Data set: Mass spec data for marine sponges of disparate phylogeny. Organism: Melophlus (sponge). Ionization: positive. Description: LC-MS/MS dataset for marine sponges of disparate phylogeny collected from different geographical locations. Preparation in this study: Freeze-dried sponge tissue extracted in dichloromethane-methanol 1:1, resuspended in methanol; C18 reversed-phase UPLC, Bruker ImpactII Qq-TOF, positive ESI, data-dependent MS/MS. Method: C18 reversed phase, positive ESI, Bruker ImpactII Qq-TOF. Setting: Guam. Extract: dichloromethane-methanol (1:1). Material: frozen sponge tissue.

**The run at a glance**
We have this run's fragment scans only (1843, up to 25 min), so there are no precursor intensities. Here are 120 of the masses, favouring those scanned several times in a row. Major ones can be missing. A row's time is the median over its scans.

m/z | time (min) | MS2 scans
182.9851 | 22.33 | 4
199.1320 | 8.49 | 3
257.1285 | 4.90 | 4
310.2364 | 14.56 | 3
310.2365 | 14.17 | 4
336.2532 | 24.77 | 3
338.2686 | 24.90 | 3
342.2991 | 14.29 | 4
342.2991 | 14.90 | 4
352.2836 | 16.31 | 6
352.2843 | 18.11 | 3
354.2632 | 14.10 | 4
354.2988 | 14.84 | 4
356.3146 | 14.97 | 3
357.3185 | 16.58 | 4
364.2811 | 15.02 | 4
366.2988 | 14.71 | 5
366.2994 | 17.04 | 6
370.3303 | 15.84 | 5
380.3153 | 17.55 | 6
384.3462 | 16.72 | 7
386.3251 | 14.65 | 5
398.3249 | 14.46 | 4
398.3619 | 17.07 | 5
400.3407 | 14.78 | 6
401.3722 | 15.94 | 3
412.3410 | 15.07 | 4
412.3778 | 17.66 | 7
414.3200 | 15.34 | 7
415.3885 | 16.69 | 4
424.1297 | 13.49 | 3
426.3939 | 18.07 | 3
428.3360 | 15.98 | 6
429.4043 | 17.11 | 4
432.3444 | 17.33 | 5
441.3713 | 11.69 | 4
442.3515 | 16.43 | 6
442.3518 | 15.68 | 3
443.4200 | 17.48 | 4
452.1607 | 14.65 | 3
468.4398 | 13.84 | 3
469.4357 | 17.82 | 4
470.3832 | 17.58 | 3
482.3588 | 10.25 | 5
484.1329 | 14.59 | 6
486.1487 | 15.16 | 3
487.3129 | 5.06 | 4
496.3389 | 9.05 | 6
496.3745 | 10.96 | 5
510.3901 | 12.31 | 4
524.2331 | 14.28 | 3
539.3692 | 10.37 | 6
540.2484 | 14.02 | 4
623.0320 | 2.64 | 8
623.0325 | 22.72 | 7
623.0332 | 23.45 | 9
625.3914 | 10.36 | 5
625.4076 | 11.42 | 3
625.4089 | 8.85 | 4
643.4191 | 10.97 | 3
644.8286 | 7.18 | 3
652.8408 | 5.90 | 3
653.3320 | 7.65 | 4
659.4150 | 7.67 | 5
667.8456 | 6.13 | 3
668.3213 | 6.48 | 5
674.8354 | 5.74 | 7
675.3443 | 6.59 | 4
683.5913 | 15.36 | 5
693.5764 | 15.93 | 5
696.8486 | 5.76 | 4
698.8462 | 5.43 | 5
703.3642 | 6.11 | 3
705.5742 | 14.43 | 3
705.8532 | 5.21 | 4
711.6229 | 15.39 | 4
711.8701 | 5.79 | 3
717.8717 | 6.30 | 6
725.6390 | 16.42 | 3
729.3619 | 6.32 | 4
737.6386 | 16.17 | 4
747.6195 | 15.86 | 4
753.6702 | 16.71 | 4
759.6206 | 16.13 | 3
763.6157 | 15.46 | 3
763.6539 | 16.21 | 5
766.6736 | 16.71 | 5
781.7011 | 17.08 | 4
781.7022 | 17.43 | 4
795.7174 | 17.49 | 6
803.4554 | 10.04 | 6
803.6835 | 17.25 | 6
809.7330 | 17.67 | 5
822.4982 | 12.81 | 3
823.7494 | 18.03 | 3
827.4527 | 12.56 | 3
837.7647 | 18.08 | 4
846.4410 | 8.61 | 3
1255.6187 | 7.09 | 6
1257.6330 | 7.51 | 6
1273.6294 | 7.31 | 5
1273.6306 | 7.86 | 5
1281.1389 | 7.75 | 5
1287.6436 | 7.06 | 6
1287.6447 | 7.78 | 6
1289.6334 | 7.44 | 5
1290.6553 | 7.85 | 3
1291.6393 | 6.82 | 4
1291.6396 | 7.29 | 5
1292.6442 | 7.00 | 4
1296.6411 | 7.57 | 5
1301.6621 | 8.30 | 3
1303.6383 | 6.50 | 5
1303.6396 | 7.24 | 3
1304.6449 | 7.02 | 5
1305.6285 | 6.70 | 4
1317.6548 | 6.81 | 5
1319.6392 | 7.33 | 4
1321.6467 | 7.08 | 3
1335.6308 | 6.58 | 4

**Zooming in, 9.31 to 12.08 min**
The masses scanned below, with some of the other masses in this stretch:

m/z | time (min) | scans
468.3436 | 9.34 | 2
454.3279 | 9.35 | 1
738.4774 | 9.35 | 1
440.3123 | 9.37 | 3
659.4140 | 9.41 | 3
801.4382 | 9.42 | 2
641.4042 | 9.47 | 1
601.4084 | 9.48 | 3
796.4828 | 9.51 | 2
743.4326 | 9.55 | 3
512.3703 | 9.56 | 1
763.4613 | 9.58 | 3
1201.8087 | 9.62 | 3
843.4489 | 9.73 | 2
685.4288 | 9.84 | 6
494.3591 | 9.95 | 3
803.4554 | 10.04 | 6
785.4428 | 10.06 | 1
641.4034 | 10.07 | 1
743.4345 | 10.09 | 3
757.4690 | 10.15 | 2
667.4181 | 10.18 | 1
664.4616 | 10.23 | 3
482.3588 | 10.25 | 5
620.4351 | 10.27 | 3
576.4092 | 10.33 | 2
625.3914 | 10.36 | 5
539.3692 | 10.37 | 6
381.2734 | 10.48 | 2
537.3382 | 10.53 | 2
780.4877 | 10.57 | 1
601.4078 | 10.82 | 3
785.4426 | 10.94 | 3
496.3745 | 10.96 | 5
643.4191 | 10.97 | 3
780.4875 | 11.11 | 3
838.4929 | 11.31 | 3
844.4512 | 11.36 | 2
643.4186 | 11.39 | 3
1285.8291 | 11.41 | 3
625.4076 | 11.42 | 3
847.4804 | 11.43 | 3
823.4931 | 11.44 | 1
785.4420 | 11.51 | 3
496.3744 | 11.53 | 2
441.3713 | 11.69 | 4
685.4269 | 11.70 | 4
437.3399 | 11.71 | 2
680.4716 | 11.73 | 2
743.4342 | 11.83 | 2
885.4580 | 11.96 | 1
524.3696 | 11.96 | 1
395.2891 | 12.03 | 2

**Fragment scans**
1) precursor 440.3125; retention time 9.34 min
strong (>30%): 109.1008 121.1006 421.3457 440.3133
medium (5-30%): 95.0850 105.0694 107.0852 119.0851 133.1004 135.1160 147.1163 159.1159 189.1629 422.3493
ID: Low-mass fragments fit 159.1159 C12H15+, 147.1163 C11H15+, 135.1160 C10H15+, 133.1004 C10H13+, 121.1006 C9H13+, 119.0851 C9H11+, 109.1008 C8H13+, 107.0852 C8H11+, 105.0694 C8H9+, 95.0850 C7H11+.

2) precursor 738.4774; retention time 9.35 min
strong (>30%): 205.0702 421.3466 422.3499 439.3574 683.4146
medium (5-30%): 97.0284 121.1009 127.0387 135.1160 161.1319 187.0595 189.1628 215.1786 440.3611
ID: Likely formula C40H64O11 ([M+NH4]+, ion C40H68NO11+).
Peaks:
- 97.0284: C5H5O2+
- 121.1009: C9H13+
- 127.0387: C6H7O3+
- 135.1160: C10H15+
- 161.1319: C12H17+
- 187.0595: C8H11O5+
- 189.1628: C14H21+
- 205.0702: C8H13O6+
- 215.1786: C16H23+
- 421.3466: C30H45O+
- 439.3574: C30H47O2+

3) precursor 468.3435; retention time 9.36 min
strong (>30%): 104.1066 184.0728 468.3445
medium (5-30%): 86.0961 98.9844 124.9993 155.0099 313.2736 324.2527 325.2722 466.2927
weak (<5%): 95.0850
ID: Likely the lipid LPC O-15:0 (C23H50NO6P, [M+H]+).
Peaks:
- 86.0961: C5H12N+
- 95.0850: C7H11+
- 98.9844: H4O4P+
- 104.1066: C5H14NO+
- 124.9993: C2H6O4P+
- 155.0099: C3H8O5P+
- 184.0728: C5H15NO4P+
- 313.2736: C19H37O3+
- 325.2722: C20H37O3+
- 468.3445: precursor

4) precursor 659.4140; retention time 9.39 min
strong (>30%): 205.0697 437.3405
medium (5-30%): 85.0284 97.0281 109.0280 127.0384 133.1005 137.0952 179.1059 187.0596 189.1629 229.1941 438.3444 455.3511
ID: Likely formula C38H58O9 ([M+H]+, ion C38H59O9+).
Peaks:
- 85.0284: C4H5O2+
- 97.0281: C5H5O2+
- 109.0280: C6H5O2+
- 127.0384: C6H7O3+
- 133.1005: C10H13+
- 137.0952: C9H13O+
- 179.1059: C11H15O2+
- 187.0596: C8H11O5+
- 189.1629: C14H21+
- 205.0697: C8H13O6+
- 229.1941: C17H25+
- 437.3405: C30H45O2+
- 455.3511: C30H47O3+

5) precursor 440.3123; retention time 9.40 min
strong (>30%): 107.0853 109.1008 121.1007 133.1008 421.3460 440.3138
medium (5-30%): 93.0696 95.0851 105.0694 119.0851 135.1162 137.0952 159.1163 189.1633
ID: Low-mass fragments fit 159.1163 C12H15+, 135.1162 C10H15+, 133.1008 C10H13+, 121.1007 C9H13+, 119.0851 C9H11+, 109.1008 C8H13+, 107.0853 C8H11+, 105.0694 C8H9+, 95.0851 C7H11+, 93.0696 C7H9+.

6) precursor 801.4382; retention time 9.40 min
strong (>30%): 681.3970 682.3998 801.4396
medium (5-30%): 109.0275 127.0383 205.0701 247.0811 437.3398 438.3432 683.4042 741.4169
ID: Likely formula C42H66O13 ([M+Na]+, ion C42H66NaO13+).
Peaks:
- 109.0275: C6H5O2+
- 127.0383: C6H7O3+
- 205.0701: C8H13O6+
- 247.0811: C10H15O7+
- 741.4169: C40H62NaO11+ loss of C2H4O2
- 801.4396: precursor

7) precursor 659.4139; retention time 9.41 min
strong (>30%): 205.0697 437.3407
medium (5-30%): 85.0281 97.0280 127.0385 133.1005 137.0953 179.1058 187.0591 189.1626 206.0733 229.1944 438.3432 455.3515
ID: Likely formula C38H58O9 ([M+H]+, ion C38H59O9+).
Peaks:
- 85.0281: C4H5O2+
- 97.0280: C5H5O2+
- 127.0385: C6H7O3+
- 133.1005: C10H13+
- 137.0953: C9H13O+
- 179.1058: C11H15O2+
- 187.0591: C8H11O5+
- 189.1626: C14H21+
- 205.0697: C8H13O6+
- 229.1944: C17H25+
- 437.3407: C30H45O2+
- 455.3515: C30H47O3+

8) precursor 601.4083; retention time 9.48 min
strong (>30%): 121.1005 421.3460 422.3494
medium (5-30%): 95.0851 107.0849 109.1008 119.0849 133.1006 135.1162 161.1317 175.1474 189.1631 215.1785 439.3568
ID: Ion formula C36H57O7+; adduct and structure open.
Peaks:
- 95.0851: C7H11+
- 107.0849: C8H11+
- 109.1008: C8H13+
- 119.0849: C9H11+
- 121.1005: C9H13+
- 133.1006: C10H13+
- 135.1162: C10H15+
- 161.1317: C12H17+
- 175.1474: C13H19+
- 189.1631: C14H21+
- 215.1785: C16H23+
- 421.3460: C30H45O+ loss of C6H12O6
- 439.3568: C30H47O2+ loss of C6H10O5

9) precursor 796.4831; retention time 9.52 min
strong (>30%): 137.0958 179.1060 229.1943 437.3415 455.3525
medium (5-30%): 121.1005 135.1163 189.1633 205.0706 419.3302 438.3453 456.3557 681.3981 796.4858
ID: Likely formula C42H66O13 ([M+NH4]+, ion C42H70NO13+).
Peaks:
- 121.1005: C9H13+
- 135.1163: C10H15+
- 137.0958: C9H13O+
- 179.1060: C11H15O2+
- 189.1633: C14H21+
- 205.0706: C8H13O6+
- 229.1943: C17H25+
- 419.3302: C30H43O+
- 437.3415: C30H45O2+
- 455.3525: C30H47O3+
- 681.3981: C40H57O9+
- 796.4858: precursor

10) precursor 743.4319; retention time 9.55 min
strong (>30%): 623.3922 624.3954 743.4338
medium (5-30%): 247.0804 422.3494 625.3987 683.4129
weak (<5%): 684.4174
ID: Likely formula C40H64O11 ([M+Na]+, ion C40H64NaO11+).
Peaks:
- 247.0804: C10H15O7+
- 743.4338: precursor

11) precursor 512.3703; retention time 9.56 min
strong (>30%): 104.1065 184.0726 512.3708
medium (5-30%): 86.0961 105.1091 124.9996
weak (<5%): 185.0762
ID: Ion formula C25H55NO7P+; adduct and structure open. Class: Glycerophospholipids.
Peaks:
- 86.0961: C5H12N+
- 104.1065: C5H14NO+
- 124.9996: C2H6O4P+
- 184.0726: C5H15NO4P+
- 512.3708: precursor

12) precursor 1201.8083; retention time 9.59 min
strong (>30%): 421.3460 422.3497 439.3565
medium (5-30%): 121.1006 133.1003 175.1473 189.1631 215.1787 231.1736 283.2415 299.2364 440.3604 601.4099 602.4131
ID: Low-mass fragments fit 133.1003 C10H13+, 121.1006 C9H13+.

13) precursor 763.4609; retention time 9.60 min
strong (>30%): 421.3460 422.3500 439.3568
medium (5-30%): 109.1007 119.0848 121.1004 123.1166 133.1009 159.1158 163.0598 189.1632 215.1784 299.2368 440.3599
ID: Ion formula C42H67O12+; adduct and structure open.
Peaks:
- 109.1007: C8H13+
- 119.0848: C9H11+
- 121.1004: C9H13+
- 123.1166: C9H15+
- 133.1009: C10H13+
- 159.1158: C12H15+
- 163.0598: C6H11O5+
- 189.1632: C14H21+
- 215.1784: C16H23+
- 299.2368: C21H31O+
- 421.3460: C30H45O+
- 439.3568: C30H47O2+

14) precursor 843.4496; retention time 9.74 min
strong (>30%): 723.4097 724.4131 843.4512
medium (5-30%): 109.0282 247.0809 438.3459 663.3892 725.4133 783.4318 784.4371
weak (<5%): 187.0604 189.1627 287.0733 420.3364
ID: Likely formula C44H68O14 ([M+Na]+, ion C44H68NaO14+). Class: Prenol lipids.
Ranked candidates for C44H68O14 [M+Na]+:
- pouoside D, CC(=O)OC(C=C(C)C(CC1C(C)=CCC(=O)C1(C)C)OC(C)=O)CC=C(C)CCC1C(C)(OC(C)=O)CCC(OC2OC(CO)C(O)C(O)C2OC(C)=O)C1(C)C (0.13)
- not listed (0.87)
Peaks:
- 109.0282: C6H5O2+
- 187.0604: C8H11O5+
- 189.1627: C14H21+
- 247.0809: C10H15O7+
- 287.0733: C10H16NaO8+
- 663.3892: C31H60NaO13+ loss of C13H8O
- 783.4318: C44H63O12+
- 843.4512: precursor

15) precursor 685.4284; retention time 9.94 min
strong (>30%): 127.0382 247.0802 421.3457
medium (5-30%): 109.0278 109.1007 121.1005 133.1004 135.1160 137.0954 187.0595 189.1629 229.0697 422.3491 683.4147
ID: Ion formula C40H61O9+; adduct and structure open.
Peaks:
- 109.0278: C6H5O2+
- 109.1007: C8H13+
- 121.1005: C9H13+
- 127.0382: C6H7O3+
- 133.1004: C10H13+
- 135.1160: C10H15+
- 137.0954: C9H13O+
- 187.0595: C8H11O5+
- 189.1629: C14H21+
- 229.0697: C10H13O6+
- 247.0802: C10H15O7+
- 421.3457: C30H45O+

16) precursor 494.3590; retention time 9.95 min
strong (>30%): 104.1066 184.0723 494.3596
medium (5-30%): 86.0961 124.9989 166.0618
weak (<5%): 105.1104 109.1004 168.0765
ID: Lipid LPC O-17:1 (C25H52NO6P, [M+H]+); chains and positions are not fixed.
Peaks:
- 86.0961: C5H12N+
- 104.1066: C5H14NO+
- 109.1004: C8H13+
- 124.9989: C2H6O4P+
- 166.0618: C5H13NO3P+
- 184.0723: C5H15NO4P+
- 494.3596: precursor

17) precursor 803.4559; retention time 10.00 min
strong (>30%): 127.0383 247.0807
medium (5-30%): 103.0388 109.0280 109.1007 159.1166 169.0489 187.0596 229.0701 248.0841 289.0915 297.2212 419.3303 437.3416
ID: Ion formula C44H67O13+; adduct and structure open.
Peaks:
- 103.0388: C4H7O3+
- 109.0280: C6H5O2+
- 109.1007: C8H13+
- 127.0383: C6H7O3+
- 159.1166: C12H15+
- 169.0489: C8H9O4+
- 187.0596: C8H11O5+
- 229.0701: C10H13O6+
- 247.0807: C10H15O7+
- 289.0915: C12H17O8+
- 297.2212: C21H29O+
- 419.3303: C30H43O+
- 437.3416: C30H45O2+

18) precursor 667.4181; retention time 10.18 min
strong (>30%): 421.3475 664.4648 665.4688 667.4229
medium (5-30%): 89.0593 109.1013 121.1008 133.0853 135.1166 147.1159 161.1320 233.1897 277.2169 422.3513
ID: Low-mass fragments fit 161.1320 C12H17+, 147.1159 C11H15+, 135.1166 C10H15+, 121.1008 C9H13+, 109.1013 C8H13+, 89.0593 C4H9O2+.

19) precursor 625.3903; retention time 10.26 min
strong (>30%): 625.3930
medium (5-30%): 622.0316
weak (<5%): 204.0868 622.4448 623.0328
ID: Ion formula C32H58NaO10+; adduct and structure open. Another ion of the same compound would help confirm this.

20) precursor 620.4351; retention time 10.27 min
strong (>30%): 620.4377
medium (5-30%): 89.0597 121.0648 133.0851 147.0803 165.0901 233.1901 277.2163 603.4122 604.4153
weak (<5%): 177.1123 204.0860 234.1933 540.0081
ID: [M+NH4]+ of C32H58O10; best candidate, uncertain: Igepal CA, CC(C)(C)CC(C)(C)c1ccc(OCCOCCOCCOCCOCCOCCOCCOCCOCCO)cc1. Class: Benzene and substituted derivatives.
Ranked candidates for C32H58O10 [M+NH4]+:
- Igepal CA, CC(C)(C)CC(C)(C)c1ccc(OCCOCCOCCOCCOCCOCCOCCOCCOCCO)cc1 (0.58)
- CCCCCCCCc1ccc(OCCOCCOCCOCCOCCOCCOCCOCCOCCO)cc1 (0.13)
- not listed (0.29)
Peaks:
- 89.0597: C4H9O2+
- 121.0648: C8H9O+
- 133.0851: C6H13O3+
- 147.0803: C10H11O+
- 165.0901: C10H13O2+
- 177.1123: C8H17O4+
- 204.0860: C8H14NO5+
- 233.1901: C16H25O+
- 277.2163: C18H29O2+
- 620.4377: precursor

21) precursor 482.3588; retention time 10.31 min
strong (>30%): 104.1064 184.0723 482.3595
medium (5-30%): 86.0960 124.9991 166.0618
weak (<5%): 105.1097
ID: [M+H]+ of LPC O-16:0, C24H52NO6P; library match, given at the level the spectrum supports. The spectrum gives chain length, not branching or attachment site. Class: ether lysophosphatidylcholine.
Peaks:
- 86.0960: C5H12N+
- 104.1064: C5H14NO+
- 124.9991: C2H6O4P+
- 166.0618: C5H13NO3P+
- 184.0723: C5H15NO4P+
- 482.3595: precursor

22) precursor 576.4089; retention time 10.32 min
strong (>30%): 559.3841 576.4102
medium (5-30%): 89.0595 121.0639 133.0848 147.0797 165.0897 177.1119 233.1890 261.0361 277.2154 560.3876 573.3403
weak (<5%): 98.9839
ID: [M+NH4]+ of C30H54O9, probably Anapoe-X-114, CC(C)(C)CC(C)(C)c1ccc(OCCOCCOCCOCCOCCOCCOCCOCCO)cc1. Class: Benzene and substituted derivatives.
Ranked candidates for C30H54O9 [M+NH4]+:
- Anapoe-X-114, CC(C)(C)CC(C)(C)c1ccc(OCCOCCOCCOCCOCCOCCOCCOCCO)cc1 (0.73)
- CCCCCCCCc1ccc(OCCOCCOCCOCCOCCOCCOCCOCCO)cc1 (0.04)
- not listed (0.23)
Peaks:
- 89.0595: C4H9O2+
- 121.0639: C8H9O+
- 133.0848: C6H13O3+
- 147.0797: C10H11O+
- 165.0897: C10H13O2+
- 177.1119: C8H17O4+
- 233.1890: C16H25O+
- 277.2154: C18H29O2+
- 559.3841: C30H55O9+ loss of NH3
- 576.4102: precursor

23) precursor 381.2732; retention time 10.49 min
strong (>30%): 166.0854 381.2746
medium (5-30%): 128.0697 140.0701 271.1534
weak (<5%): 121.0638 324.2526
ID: Likely formula C21H36N2O4 ([M+H]+, ion C21H37N2O4+). A better scan would help confirm this.
Peaks:
- 121.0638: C8H9O+
- 128.0697: C6H10NO2+
- 140.0701: C7H10NO2+
- 166.0854: C9H12NO2+
- 324.2526: C19H34NO3+ loss of C2H3NO
- 381.2746: precursor

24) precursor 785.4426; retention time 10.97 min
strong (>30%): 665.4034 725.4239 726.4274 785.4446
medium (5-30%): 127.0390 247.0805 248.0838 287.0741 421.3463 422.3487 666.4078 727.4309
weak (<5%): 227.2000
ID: Likely formula C42H66O12 ([M+Na]+, ion C42H66NaO12+). Class: Prenol lipids.
Peaks:
- 127.0390: C6H7O3+
- 227.2000: C14H27O2+
- 247.0805: C10H15O7+
- 421.3463: C30H45O+
- 785.4446: precursor

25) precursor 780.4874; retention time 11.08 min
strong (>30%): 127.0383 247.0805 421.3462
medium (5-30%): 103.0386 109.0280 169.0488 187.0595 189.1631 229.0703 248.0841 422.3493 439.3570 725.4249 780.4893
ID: Likely formula C42H66O12 ([M+NH4]+, ion C42H70NO12+). Class: Prenol lipids.
Peaks:
- 103.0386: C4H7O3+
- 109.0280: C6H5O2+
- 127.0383: C6H7O3+
- 169.0488: C8H9O4+
- 187.0595: C8H11O5+
- 189.1631: C14H21+
- 229.0703: C10H13O6+
- 247.0805: C10H15O7+
- 421.3462: C30H45O+
- 439.3570: C30H47O2+
- 780.4893: precursor

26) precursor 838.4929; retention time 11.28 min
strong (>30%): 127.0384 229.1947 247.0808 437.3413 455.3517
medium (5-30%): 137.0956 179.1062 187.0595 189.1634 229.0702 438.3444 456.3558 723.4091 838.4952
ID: Likely formula C44H68O14 ([M+NH4]+, ion C44H72NO14+). Class: Prenol lipids.
Peaks:
- 127.0384: C6H7O3+
- 137.0956: C9H13O+
- 179.1062: C11H15O2+
- 187.0595: C8H11O5+
- 189.1634: C14H21+
- 229.0702: C10H13O6+
- 229.1947: C17H25+
- 247.0808: C10H15O7+
- 437.3413: C30H45O2+
- 455.3517: C30H47O3+
- 723.4091: C42H59O10+
- 838.4952: precursor

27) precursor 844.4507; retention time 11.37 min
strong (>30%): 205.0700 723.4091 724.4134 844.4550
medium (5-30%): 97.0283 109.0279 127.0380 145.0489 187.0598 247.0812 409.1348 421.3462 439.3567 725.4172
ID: Tentative composition C44H68NaO14+. What was isolated is the M+1 isotope of that ion.

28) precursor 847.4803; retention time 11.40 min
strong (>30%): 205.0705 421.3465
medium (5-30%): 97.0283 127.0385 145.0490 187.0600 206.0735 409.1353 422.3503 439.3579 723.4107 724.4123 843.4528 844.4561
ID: Low-mass fragments fit 97.0283 C5H5O2+.

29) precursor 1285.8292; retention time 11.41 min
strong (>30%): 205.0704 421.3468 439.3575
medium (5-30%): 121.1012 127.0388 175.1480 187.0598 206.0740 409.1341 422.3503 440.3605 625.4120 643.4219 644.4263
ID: Low-mass fragments fit 127.0388 C6H7O3+, 121.1012 C9H13+.

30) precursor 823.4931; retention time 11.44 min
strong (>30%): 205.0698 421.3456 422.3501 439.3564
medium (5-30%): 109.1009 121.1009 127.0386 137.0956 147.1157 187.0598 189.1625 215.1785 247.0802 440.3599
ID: Low-mass fragments fit 147.1157 C11H15+, 127.0386 C6H7O3+, 121.1009 C9H13+, 109.1009 C8H13+.

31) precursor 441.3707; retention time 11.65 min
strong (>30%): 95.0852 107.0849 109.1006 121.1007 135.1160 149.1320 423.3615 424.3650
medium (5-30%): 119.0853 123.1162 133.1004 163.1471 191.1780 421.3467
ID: Likely formula C30H48O2 ([M+H]+, ion C30H49O2+). Class: Prenol lipids.
Ranked candidates:
- Soyaspongenol C, CC1(C)C=CC2(C)CCC3(C)C(=CCC4C5(C)CCC(O)C(C)(CO)C5CCC43C)C2C1 as [M+H]+ (0.14)
- soyasapogenol B, CC1(C)CC(O)C2(C)CCC3(C)C(=CCC4C5(C)CCC(O)C(C)(CO)C5CCC43C)C2C1 as [M+H-H2O]+ (0.08)
- CC1C(=O)CCC2C1(C)CCC1C2(C)CCC2(C)C3CC(C)(CO)CCC3(CO)CCC12C as [M+H-H2O]+ (0.03)
- not listed (0.75)
Peaks:
- 95.0852: C7H11+
- 107.0849: C8H11+
- 109.1006: C8H13+
- 119.0853: C9H11+
- 121.1007: C9H13+
- 123.1162: C9H15+
- 133.1004: C10H13+
- 135.1160: C10H15+
- 149.1320: C11H17+
- 163.1471: C12H19+
- 191.1780: C14H23+
- 423.3615: C30H47O+ loss of H2O

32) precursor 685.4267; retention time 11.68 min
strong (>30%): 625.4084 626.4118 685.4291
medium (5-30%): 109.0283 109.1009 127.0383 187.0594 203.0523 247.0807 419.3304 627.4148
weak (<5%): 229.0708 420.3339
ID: Likely formula C38H62O9 ([M+Na]+, ion C38H62NaO9+).
Peaks:
- 109.0283: C6H5O2+
- 109.1009: C8H13+
- 127.0383: C6H7O3+
- 187.0594: C8H11O5+
- 203.0523: C6H12NaO6+
- 229.0708: C10H13O6+
- 247.0807: C10H15O7+
- 419.3304: C30H43O+
- 685.4291: precursor

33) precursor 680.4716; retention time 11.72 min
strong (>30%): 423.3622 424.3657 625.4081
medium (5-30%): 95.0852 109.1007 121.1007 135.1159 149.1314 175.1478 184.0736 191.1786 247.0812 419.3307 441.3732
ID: Likely formula C38H62O9 ([M+NH4]+, ion C38H66NO9+).
Peaks:
- 95.0852: C7H11+
- 109.1007: C8H13+
- 121.1007: C9H13+
- 135.1159: C10H15+
- 149.1314: C11H17+
- 175.1478: C13H19+
- 191.1786: C14H23+
- 247.0812: C10H15O7+
- 423.3622: C30H47O+
- 441.3732: C30H49O2+

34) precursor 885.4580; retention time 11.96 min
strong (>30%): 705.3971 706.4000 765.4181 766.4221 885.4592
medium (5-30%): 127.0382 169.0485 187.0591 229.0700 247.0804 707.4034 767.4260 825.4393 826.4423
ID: Likely formula C46H70O15 ([M+Na]+, ion C46H70NaO15+).
Peaks:
- 127.0382: C6H7O3+
- 169.0485: C8H9O4+
- 187.0591: C8H11O5+
- 229.0700: C10H13O6+
- 247.0804: C10H15O7+
- 705.3971: C40H58NaO9+ loss of C6H12O6
- 885.4592: precursor

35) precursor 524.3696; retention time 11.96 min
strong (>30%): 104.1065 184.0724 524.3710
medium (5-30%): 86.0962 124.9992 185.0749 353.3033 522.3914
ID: LPC 18:0, C26H54NO7P, [M+H]+; lysophosphatidylcholine by its class-specific fragments. The spectrum gives chain length, not branching or attachment site.
Peaks:
- 86.0962: C5H12N+
- 104.1065: C5H14NO+
- 124.9992: C2H6O4P+
- 184.0724: C5H15NO4P+
- 353.3033: C22H41O3+
- 524.3710: precursor

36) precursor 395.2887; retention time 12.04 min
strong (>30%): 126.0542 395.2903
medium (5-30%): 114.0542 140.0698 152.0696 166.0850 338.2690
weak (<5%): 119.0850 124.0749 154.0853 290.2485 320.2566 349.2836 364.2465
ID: Ion formula C22H39N2O4+; adduct and structure open.
Peaks:
- 114.0542: C5H8NO2+
- 119.0850: C9H11+
- 124.0749: C7H10NO+
- 126.0542: C6H8NO2+
- 140.0698: C7H10NO2+
- 152.0696: C8H10NO2+
- 154.0853: C8H12NO2+
- 166.0850: C9H12NO2+
- 290.2485: C19H32NO+ loss of C3H7NO3
- 320.2566: C20H34NO2+ loss of C2H5NO2
- 338.2690: C20H36NO3+ loss of C2H3NO
- 349.2836: C21H37N2O2+ loss of CH2O2
- 364.2465: C21H34NO4+ loss of CH5N
- 395.2903: precursor

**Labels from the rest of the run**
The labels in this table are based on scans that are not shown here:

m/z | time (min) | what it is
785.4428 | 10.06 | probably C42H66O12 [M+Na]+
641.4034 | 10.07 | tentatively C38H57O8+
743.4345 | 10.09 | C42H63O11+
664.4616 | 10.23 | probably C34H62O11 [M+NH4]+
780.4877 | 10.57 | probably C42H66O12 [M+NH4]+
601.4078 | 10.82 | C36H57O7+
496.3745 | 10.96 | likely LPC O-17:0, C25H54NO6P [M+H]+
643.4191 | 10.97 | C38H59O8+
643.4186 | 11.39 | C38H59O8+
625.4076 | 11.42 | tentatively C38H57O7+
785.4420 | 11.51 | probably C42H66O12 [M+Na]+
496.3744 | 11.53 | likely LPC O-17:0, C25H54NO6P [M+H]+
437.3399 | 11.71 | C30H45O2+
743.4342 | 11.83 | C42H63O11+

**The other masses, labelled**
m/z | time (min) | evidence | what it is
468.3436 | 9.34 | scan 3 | likely LPC O-15:0, C23H50NO6P [M+H]+
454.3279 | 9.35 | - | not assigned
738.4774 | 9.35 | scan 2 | probably C40H64O11 [M+NH4]+
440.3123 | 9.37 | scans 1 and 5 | not assigned
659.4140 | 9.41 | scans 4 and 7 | probably C38H58O9 [M+H]+
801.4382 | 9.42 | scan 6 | probably C42H66O13 [M+Na]+
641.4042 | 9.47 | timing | probably [M+H-H2O]+ of the molecule that gives 659.4140 (C38H58O9)
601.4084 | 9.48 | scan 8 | C36H57O7+
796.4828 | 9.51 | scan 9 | probably C42H66O13 [M+NH4]+
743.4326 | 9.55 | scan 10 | probably C40H64O11 [M+Na]+
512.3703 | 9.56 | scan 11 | C25H55NO7P+
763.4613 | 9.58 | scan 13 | C42H67O12+
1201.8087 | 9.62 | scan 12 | not assigned
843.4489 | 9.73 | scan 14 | probably C44H68O14 [M+Na]+
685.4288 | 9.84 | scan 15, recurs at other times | C40H61O9+ (perhaps background, or a peak's tail)
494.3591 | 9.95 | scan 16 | LPC O-17:1, C25H52NO6P [M+H]+
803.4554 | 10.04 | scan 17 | C44H67O13+
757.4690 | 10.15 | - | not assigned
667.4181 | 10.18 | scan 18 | not assigned
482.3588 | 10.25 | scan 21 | putatively LPC O-16:0, C24H52NO6P [M+H]+
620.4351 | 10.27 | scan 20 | tentatively Igepal CA, C32H58O10 [M+NH4]+, usually a lab contaminant
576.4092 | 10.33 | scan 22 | likely Anapoe-X-114, C30H54O9 [M+NH4]+, usually a lab contaminant
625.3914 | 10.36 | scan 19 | probably C32H58NaO10+
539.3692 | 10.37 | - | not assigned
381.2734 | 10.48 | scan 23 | probably C21H36N2O4 [M+H]+
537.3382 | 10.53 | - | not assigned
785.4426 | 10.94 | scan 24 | probably C42H66O12 [M+Na]+
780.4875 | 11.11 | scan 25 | probably C42H66O12 [M+NH4]+
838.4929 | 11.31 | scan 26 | probably C44H68O14 [M+NH4]+
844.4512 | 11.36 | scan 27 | perhaps an isotope peak of C44H68NaO14+
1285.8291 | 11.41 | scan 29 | not assigned
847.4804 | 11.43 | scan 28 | not assigned
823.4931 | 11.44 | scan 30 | not assigned
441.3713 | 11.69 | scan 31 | probably C30H48O2 [M+H]+
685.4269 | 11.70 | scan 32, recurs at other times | probably C38H62O9 [M+Na]+ (perhaps background, or a peak's tail)
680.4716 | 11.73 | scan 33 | probably C38H62O9 [M+NH4]+
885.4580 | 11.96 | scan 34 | probably C46H70O15 [M+Na]+
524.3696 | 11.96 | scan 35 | LPC 18:0, C26H54NO7P [M+H]+
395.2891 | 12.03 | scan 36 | C22H39N2O4+

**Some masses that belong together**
- At 9.41 min, 2 masses probably come from one molecule, C38H58O9: 659.4140 [M+H]+ and 641.4042 [M+H-H2O]+.